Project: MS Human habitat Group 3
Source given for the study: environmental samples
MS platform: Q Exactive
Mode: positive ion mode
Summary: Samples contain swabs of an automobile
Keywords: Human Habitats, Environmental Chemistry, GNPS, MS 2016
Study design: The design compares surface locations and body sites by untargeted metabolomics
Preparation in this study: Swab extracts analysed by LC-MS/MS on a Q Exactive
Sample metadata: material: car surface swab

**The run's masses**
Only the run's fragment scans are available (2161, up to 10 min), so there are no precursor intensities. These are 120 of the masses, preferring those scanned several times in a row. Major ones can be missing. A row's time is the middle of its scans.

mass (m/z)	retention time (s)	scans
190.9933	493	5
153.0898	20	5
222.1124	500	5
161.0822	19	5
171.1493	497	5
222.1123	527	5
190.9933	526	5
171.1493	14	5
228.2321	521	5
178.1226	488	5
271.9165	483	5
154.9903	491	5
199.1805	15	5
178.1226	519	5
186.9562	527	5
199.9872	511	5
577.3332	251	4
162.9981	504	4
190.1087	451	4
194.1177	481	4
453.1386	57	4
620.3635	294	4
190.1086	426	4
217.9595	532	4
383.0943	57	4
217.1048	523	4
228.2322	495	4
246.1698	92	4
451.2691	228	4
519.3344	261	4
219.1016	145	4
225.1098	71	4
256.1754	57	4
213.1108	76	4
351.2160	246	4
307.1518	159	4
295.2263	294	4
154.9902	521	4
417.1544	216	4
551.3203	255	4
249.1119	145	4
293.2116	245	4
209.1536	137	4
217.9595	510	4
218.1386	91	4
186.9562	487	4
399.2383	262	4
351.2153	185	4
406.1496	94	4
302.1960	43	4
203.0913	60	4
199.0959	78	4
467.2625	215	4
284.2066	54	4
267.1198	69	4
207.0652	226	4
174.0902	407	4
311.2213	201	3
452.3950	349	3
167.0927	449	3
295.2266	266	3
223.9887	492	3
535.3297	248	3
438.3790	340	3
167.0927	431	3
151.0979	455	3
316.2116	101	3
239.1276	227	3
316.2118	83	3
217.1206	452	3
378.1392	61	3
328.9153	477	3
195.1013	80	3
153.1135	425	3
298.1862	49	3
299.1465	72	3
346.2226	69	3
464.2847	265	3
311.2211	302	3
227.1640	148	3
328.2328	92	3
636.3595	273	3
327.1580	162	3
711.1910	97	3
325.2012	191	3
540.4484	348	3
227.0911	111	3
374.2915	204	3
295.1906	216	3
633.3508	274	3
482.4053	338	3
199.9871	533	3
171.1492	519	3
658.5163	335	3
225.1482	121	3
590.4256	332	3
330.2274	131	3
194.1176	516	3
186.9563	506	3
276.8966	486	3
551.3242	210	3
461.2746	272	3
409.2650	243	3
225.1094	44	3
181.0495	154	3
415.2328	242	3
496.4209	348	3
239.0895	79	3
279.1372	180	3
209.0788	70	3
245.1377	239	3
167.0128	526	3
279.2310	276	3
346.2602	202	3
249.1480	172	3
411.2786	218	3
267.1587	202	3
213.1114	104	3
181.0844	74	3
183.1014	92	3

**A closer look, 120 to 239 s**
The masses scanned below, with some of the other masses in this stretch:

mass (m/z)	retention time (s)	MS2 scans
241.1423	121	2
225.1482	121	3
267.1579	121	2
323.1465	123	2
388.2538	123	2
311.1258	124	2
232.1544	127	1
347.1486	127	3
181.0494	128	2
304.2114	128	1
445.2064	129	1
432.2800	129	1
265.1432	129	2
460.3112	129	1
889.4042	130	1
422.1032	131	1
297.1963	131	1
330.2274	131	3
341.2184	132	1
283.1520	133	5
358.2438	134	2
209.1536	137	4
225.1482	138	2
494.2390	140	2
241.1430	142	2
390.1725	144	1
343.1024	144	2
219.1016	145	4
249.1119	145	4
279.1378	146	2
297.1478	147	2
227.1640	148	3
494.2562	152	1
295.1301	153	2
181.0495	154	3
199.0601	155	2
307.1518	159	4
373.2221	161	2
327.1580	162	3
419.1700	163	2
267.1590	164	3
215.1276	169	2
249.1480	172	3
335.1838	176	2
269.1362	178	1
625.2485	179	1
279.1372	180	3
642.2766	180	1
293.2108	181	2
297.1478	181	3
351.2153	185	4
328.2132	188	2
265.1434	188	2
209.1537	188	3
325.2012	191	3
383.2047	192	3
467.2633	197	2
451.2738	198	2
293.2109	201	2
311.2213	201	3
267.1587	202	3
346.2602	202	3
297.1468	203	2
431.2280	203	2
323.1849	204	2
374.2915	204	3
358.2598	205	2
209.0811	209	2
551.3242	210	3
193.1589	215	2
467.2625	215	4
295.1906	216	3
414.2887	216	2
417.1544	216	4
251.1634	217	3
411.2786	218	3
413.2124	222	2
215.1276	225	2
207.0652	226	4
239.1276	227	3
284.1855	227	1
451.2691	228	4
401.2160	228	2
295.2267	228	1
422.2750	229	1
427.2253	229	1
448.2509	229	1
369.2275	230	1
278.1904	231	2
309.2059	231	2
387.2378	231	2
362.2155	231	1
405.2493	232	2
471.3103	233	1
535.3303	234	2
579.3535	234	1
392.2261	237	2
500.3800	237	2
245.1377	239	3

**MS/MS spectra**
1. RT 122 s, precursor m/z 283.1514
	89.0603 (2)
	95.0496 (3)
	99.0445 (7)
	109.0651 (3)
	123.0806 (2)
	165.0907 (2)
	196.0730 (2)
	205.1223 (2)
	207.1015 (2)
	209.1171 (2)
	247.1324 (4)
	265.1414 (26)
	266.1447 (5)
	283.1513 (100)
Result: Likely formula C13H24O5 ([M+Na]+, ion C13H24NaO5+). This scan alone may not settle the call.

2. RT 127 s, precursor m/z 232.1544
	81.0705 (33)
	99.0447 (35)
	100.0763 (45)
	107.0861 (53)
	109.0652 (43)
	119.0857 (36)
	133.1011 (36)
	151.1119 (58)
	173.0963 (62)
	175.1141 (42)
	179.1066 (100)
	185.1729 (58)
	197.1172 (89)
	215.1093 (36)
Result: The ion is C11H22NO4+.

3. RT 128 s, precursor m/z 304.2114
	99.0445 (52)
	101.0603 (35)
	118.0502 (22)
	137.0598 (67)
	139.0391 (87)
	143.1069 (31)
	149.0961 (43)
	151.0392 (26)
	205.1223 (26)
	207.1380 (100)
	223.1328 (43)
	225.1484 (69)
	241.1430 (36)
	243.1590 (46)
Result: Ion formula probably C15H30NO5+. This scan alone may not settle the call.

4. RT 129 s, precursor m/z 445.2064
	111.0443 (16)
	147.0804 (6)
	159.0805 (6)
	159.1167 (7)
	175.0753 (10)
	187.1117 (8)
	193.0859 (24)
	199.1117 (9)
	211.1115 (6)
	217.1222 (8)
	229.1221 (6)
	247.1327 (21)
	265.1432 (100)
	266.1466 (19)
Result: Level 2: C21H32O10 | [M+H]+ | CC(C=CC1(O)C2(C)COC1(C)CC(OC1OC(CO)C(O)C(O)C1O)C2)=CC(=O)O Regioisomers cannot be ruled out by MS2.

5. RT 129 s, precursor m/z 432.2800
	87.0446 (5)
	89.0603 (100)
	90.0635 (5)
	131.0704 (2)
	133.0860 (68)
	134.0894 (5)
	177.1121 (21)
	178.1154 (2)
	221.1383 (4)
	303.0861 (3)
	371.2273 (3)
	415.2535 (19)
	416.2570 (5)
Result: [M+NH4]+ of C18H38O10, probably Nonaethylene glycol, OCCOCCOCCOCCOCCOCCOCCOCCOCCO. Likely class: Organooxygen compounds.
Ranked candidates for C18H38O10 [M+NH4]+: Nonaethylene glycol, OCCOCCOCCOCCOCCOCCOCCOCCOCCO, p=88%; not listed, p=12%

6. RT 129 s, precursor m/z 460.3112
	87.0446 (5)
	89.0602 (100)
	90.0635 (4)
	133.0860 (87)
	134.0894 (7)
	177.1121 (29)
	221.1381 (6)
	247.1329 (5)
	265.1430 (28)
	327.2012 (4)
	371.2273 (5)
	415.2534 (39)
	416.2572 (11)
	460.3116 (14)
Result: [M+NH4]+ of C20H42O10; best candidate, uncertain: PEG-10EO, CCOCCOCCOCCOCCOCCOCCOCCOCCOCCO. Likely class: Organooxygen compounds.
Ranked candidates for C20H42O10 [M+NH4]+: PEG-10EO, CCOCCOCCOCCOCCOCCOCCOCCOCCOCCO, p=54%; not listed, p=46%

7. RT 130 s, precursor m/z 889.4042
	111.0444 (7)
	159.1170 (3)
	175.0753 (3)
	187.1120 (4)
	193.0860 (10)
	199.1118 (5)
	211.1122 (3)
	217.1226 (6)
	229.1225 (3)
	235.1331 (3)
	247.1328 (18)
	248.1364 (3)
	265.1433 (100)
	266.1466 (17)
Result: Appears at about the same time as scan 4, and together they fit one molecule, C21H32O10, as [M+H]+ there and [2M+H]+ here. That would make the ion C42H65O20+.

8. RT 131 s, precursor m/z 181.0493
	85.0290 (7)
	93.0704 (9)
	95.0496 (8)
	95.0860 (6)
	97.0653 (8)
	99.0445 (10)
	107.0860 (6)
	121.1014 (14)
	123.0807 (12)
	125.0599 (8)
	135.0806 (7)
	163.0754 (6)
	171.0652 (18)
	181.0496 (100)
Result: The ion is C9H9O4+.

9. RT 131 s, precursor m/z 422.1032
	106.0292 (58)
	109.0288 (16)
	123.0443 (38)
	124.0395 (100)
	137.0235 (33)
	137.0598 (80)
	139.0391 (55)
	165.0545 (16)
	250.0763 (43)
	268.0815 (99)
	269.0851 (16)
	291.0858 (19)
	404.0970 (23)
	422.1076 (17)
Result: Tentative formulas, best first: C23H17FNO6+, score 0.15. By mass alone: 139.0391 C7H7O3+, 124.0395 C6H6NO2+, 123.0443 C7H7O2+, 109.0288 C6H5O2+.

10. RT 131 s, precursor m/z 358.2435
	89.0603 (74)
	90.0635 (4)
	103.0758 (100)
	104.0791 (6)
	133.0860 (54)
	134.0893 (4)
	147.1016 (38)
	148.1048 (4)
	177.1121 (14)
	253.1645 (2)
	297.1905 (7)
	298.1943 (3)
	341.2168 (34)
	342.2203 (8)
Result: [M+NH4]+ of C15H32O8, probably COCCOCCOCCOCCOCCOCCOCCO. Likely class: Organooxygen compounds.
Ranked candidates for C15H32O8 [M+NH4]+: COCCOCCOCCOCCOCCOCCOCCO, p=76%; not listed, p=24%

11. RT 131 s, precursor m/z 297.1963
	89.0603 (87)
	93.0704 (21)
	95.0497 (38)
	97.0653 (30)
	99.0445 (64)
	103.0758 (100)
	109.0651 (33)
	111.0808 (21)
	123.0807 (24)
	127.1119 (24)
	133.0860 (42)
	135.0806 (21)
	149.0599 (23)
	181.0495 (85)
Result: By mass alone: 109.0651 C7H9O+, 103.0758 C5H11O2+, 97.0653 C6H9O+, 95.0497 C6H7O+, 89.0603 C4H9O2+.

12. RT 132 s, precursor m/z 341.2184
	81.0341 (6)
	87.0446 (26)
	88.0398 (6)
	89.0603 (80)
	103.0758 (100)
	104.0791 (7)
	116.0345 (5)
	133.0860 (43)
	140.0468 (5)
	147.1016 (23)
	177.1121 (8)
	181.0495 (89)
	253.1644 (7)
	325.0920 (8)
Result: Comes out with scan 10, and the two masses fit one molecule, C15H32O8, as [M+NH4]+ there and [M+H]+ here. [M+H]+ of C15H32O8; best candidate, uncertain: COCCOCCOCCOCCOCCOCCOCCO. Likely class: Organooxygen compounds. This scan alone may not settle the call.
Ranked candidates for C15H32O8 [M+H]+: COCCOCCOCCOCCOCCOCCOCCO, p=58%; not listed, p=42%

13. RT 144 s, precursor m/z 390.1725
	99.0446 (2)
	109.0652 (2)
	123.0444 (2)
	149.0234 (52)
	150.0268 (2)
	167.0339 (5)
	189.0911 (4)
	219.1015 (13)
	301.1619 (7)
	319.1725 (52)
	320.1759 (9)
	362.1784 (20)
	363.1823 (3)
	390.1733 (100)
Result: Tentative formulas, best first: C21H28NO4S+, score 0.33. Precursor loses CO to 362.1784.

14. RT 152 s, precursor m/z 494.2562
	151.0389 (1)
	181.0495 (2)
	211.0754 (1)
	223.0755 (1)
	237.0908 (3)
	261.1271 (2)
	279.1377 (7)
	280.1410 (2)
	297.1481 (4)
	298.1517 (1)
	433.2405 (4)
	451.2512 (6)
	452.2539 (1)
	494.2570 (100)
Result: Precursor loses HNCO to 451.2512.

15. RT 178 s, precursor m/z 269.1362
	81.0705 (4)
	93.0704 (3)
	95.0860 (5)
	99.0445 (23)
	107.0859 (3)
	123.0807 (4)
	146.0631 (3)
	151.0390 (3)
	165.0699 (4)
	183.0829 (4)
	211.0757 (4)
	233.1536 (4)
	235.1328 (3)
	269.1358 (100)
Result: Ion formula probably C12H22NaO5+.

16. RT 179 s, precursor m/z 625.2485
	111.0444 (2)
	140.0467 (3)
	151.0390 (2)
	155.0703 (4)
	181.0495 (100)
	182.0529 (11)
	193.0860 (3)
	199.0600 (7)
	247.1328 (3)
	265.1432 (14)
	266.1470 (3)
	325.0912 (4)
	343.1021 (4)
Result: [M+H]+ of C30H40O14; a weak lead is COc1cc(C(=O)OCC2OC(OC3CC4(C)COC(C)(C3)C4(O)C=CC(C)=CC(=O)O)C(O)C(O)C2O)cc(OC)c1O or something close to it. Likely class: Tannins.

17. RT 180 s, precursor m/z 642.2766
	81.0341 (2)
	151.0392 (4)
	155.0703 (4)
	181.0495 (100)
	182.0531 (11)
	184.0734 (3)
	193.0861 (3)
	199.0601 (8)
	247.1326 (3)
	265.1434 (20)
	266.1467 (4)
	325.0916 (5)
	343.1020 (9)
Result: Appears at about the same time as scan 16, and the two masses fit one molecule, C30H40O14, as [M+H]+ there and [M+NH4]+ here. [M+NH4]+ of C30H40O14; a weak lead is COc1cc(C(=O)OCC2OC(OC3CC4(C)COC(C)(C3)C4(O)C=CC(C)=CC(=O)O)C(O)C(O)C2O)cc(OC)c1O or something close to it.

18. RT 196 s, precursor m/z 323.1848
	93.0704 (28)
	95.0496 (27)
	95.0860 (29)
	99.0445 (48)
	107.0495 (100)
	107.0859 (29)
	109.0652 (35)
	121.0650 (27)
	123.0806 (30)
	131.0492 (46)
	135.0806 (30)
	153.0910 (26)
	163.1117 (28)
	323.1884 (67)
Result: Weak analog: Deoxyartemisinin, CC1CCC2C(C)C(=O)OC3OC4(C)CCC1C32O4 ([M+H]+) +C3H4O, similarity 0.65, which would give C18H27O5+. Tentative formulas, best first: C18H27O5+, score 0.83. By mass alone: 109.0652 C7H9O+, 107.0859 C8H11+, 107.0495 C7H7O+, 99.0445 C5H7O2+, 95.0860 C7H11+.

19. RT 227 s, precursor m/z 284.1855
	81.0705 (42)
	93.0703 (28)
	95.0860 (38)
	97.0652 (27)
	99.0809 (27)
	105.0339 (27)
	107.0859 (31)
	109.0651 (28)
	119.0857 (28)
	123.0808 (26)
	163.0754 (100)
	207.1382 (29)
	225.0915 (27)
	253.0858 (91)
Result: Likely formula C15H22O4 ([M+NH4]+, ion C15H26NO4+).

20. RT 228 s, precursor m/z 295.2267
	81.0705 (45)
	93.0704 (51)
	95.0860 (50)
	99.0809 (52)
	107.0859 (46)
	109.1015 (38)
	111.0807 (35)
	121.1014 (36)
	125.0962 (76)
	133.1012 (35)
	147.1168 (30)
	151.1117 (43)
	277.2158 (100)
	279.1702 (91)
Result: Likely formula C18H30O3 ([M+H]+, ion C18H31O3+).

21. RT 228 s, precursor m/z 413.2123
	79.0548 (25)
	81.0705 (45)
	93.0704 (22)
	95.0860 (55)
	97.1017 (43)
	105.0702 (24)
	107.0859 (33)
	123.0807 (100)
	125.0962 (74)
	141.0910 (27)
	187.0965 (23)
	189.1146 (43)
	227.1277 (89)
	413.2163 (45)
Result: Tentative formulas, best first: C16H33N2O10+, score 0.30. By mass alone: 141.0910 C8H13O2+, 107.0859 C8H11+, 97.1017 C7H13+, 95.0860 C7H11+, 81.0705 C6H9+.

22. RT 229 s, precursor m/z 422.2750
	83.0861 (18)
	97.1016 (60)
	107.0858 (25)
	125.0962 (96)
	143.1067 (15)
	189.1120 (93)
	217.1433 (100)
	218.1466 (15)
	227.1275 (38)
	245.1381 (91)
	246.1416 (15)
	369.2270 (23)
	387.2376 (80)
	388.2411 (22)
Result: Ion formula probably C20H40NO8+.

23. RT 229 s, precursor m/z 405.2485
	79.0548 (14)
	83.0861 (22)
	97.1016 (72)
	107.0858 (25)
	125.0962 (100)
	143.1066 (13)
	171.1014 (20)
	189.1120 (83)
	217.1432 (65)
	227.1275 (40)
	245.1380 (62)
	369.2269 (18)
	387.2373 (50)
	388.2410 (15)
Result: Ion formula probably C20H37O8+.

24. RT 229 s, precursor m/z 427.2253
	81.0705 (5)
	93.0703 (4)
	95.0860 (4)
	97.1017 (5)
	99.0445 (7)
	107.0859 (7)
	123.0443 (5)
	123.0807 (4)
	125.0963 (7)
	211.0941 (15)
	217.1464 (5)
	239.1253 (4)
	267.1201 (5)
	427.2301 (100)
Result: By mass alone: 123.0443 C7H7O2+, 107.0859 C8H11+, 99.0445 C5H7O2+, 97.1017 C7H13+, 81.0705 C6H9+.

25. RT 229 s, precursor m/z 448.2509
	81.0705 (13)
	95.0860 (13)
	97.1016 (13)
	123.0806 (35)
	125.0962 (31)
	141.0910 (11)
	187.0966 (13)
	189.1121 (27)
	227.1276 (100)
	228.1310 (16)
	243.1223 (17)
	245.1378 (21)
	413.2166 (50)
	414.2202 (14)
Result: By mass alone: 141.0910 C8H13O2+, 97.1016 C7H13+, 95.0860 C7H11+, 81.0705 C6H9+.

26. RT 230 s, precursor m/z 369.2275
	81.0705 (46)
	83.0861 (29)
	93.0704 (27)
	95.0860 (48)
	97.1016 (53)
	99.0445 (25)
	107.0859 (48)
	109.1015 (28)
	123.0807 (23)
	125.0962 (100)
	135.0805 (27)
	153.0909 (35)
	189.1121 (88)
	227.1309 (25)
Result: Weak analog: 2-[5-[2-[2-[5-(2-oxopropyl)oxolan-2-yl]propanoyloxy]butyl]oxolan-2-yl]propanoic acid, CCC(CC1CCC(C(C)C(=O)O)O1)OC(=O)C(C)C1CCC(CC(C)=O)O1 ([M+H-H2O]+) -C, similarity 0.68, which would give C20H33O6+. Tentative formulas, best first: C20H33O6+, score 0.84. By mass alone: 107.0859 C8H11+, 97.1016 C7H13+, 95.0860 C7H11+, 83.0861 C6H11+, 81.0705 C6H9+.

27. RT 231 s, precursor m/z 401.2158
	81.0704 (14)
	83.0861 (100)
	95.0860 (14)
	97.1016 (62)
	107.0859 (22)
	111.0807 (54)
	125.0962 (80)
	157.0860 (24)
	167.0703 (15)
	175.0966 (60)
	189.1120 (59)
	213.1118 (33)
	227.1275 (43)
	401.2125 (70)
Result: Tentative formulas, best first: C20H33O8+, score 0.67. If right, neutral C20H32O8, [M+H]+. By mass alone: 157.0860 C8H13O3+, 111.0807 C7H11O+, 107.0859 C8H11+, 97.1016 C7H13+, 83.0861 C6H11+.

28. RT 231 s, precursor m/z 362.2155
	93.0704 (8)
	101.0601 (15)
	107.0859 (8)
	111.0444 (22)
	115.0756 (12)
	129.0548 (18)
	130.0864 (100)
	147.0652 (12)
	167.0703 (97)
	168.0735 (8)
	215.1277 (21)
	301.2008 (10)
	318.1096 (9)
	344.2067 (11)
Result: Likely formula C17H31NO7 ([M+H]+, ion C17H32NO7+).

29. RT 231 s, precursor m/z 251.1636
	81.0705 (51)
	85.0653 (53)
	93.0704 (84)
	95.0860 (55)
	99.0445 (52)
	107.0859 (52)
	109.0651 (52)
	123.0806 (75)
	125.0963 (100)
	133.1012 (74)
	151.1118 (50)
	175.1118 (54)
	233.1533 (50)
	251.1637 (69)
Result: The ion is C15H23O3+.

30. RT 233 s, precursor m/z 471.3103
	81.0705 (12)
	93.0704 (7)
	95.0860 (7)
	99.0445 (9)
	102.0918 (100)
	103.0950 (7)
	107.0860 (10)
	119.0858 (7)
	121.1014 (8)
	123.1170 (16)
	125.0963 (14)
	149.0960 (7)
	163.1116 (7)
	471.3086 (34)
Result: By mass alone: 123.1170 C9H15+, 107.0860 C8H11+, 102.0918 C5H12NO+, 99.0445 C5H7O2+, 81.0705 C6H9+.

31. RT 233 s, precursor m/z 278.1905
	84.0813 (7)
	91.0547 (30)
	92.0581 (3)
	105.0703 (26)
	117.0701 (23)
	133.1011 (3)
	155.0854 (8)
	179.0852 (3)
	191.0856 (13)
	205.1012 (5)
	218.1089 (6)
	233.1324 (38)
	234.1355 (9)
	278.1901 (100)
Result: [M+H]+ of C20H23N. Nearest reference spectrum Amitriptyline, CN(C)CCC=C1c2ccccc2CCc2ccccc21; the fit is partial, so an isomer is as likely. (Benzenoids / Dibenzocycloheptenes)

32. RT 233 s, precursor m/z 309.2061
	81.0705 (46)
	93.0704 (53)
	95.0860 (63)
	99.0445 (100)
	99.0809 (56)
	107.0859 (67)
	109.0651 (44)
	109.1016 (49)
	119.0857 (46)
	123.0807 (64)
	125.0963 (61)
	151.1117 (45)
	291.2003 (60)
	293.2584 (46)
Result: The ion is C18H29O4+.

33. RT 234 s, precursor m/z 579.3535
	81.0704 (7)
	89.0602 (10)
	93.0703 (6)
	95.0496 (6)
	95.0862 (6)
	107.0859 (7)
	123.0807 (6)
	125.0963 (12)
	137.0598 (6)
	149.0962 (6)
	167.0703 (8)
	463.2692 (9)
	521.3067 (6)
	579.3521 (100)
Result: Ion formula probably C32H51O9+. This scan alone may not settle the call.

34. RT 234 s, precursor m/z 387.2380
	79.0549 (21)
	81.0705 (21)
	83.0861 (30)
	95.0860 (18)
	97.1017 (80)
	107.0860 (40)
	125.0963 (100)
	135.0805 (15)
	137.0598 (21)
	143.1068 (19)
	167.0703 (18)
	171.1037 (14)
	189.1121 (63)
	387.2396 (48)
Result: The ion is C20H35O7+.

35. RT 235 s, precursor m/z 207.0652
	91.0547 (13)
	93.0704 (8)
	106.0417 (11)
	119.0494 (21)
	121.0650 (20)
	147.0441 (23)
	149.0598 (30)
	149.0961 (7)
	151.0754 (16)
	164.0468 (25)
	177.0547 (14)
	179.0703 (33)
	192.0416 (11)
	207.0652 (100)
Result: The ion is C11H11O4+.

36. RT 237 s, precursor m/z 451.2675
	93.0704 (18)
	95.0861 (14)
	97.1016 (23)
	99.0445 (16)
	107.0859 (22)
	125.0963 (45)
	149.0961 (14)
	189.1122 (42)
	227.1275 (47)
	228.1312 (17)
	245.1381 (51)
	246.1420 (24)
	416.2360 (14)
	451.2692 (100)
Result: By mass alone: 107.0859 C8H11+, 99.0445 C5H7O2+, 97.1016 C7H13+, 95.0861 C7H11+, 93.0704 C7H9+.

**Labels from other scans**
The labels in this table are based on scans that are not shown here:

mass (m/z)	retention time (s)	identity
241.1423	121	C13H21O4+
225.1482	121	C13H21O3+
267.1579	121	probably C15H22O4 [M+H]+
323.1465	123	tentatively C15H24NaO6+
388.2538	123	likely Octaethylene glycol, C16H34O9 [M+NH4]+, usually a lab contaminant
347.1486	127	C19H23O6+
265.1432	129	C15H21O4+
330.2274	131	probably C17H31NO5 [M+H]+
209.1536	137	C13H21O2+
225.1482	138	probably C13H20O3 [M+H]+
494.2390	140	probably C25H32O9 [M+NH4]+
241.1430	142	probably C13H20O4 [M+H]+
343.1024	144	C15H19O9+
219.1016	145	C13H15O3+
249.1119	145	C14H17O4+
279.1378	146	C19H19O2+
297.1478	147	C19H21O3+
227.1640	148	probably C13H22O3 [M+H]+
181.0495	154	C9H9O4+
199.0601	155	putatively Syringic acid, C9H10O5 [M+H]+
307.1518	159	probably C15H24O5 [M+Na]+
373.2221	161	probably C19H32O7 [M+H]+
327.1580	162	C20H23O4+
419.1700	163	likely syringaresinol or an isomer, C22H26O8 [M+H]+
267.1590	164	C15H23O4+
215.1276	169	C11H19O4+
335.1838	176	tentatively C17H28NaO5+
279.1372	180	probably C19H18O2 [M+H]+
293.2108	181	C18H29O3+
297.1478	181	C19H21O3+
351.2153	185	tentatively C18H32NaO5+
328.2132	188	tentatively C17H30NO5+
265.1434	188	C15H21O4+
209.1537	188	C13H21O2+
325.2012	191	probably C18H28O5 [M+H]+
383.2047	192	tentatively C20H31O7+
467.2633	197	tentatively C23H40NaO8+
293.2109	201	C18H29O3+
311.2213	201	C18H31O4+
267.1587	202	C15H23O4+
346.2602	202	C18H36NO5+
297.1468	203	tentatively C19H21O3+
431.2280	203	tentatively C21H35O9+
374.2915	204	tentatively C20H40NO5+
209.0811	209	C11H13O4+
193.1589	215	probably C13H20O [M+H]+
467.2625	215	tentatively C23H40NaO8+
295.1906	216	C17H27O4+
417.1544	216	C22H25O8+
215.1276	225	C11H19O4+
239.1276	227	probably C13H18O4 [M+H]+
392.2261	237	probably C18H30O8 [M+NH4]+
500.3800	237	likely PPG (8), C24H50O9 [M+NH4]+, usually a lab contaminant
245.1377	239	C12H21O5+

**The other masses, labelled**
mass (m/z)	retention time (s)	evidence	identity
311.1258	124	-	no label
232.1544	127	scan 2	probably C11H22NO4+
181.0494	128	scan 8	probably C9H9O4+
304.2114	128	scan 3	tentatively C15H30NO5+
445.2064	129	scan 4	putatively CC(C=CC1(O)C2(C)COC1(C)CC(OC1OC(CO)C(O)C(O)C1O)C2)=CC(=O)O or an isomer, C21H32O10 [M+H]+
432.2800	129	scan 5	likely Nonaethylene glycol, C18H38O10 [M+NH4]+, usually a lab contaminant
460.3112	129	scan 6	tentatively PEG-10EO, C20H42O10 [M+NH4]+, usually a lab contaminant
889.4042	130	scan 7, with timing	probably [2M+H]+ of the molecule that gives 445.2064 (C21H32O10)
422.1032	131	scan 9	no label
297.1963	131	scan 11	no label
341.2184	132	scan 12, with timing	probably [M+H]+ of the molecule that gives 358.2438 (likely COCCOCCOCCOCCOCCOCCOCCO), usually a lab contaminant
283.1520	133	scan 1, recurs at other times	probably C13H24O5 [M+Na]+ (perhaps background, or a peak's tail)
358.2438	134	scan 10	likely COCCOCCOCCOCCOCCOCCOCCO, C15H32O8 [M+NH4]+, usually a lab contaminant
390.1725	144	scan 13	no label
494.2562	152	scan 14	no label
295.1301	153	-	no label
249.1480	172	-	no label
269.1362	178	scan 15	tentatively C12H22NaO5+
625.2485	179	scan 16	tentatively COc1cc(C(=O)OCC2OC(OC3CC4(C)COC(C)(C3)C4(O)C=CC(C)=CC(=O)O)C(O)C(O)C2O)cc(OC)c1O or an isomer, C30H40O14 [M+H]+
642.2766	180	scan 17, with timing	probably [M+NH4]+ of the molecule that gives 625.2485 (C30H40O14)
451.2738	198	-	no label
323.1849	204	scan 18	no label
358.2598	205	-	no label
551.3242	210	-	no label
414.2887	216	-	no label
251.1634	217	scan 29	C15H23O3+
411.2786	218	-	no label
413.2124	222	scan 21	no label
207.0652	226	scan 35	C11H11O4+
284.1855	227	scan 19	probably C15H22O4 [M+NH4]+
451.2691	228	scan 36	no label
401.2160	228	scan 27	no label
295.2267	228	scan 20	probably C18H30O3 [M+H]+
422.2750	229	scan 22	tentatively C20H40NO8+
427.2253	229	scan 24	no label
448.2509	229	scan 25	no label
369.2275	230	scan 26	no label
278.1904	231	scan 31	tentatively Amitriptyline or an isomer, C20H23N [M+H]+
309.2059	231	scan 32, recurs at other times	C18H29O4+ (perhaps background, or a peak's tail)
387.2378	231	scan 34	C20H35O7+
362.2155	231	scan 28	probably C17H31NO7 [M+H]+
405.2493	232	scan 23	tentatively C20H37O8+
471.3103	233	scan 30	no label
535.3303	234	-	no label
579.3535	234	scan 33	tentatively C32H51O9+

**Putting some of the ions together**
- At 129 s, 2 masses probably come from one molecule, putatively CC(C=CC1(O)C2(C)COC1(C)CC(OC1OC(CO)C(O)C(O)C1O)C2)=CC(=O)O or an isomer (C21H32O10): 445.2064 [M+H]+ and 889.4042 [2M+H]+.
- At 134 s, 2 masses probably come from one molecule, likely COCCOCCOCCOCCOCCOCCOCCO (C15H32O8), usually a lab contaminant: 358.2438 [M+NH4]+ and 341.2184 [M+H]+.
- At 179 s, 2 masses probably come from one molecule, tentatively COc1cc(C(=O)OCC2OC(OC3CC4(C)COC(C)(C3)C4(O)C=CC(C)=CC(=O)O)C(O)C(O)C2O)cc(OC)c1O or an isomer (C30H40O14): 625.2485 [M+H]+ and 642.2766 [M+NH4]+.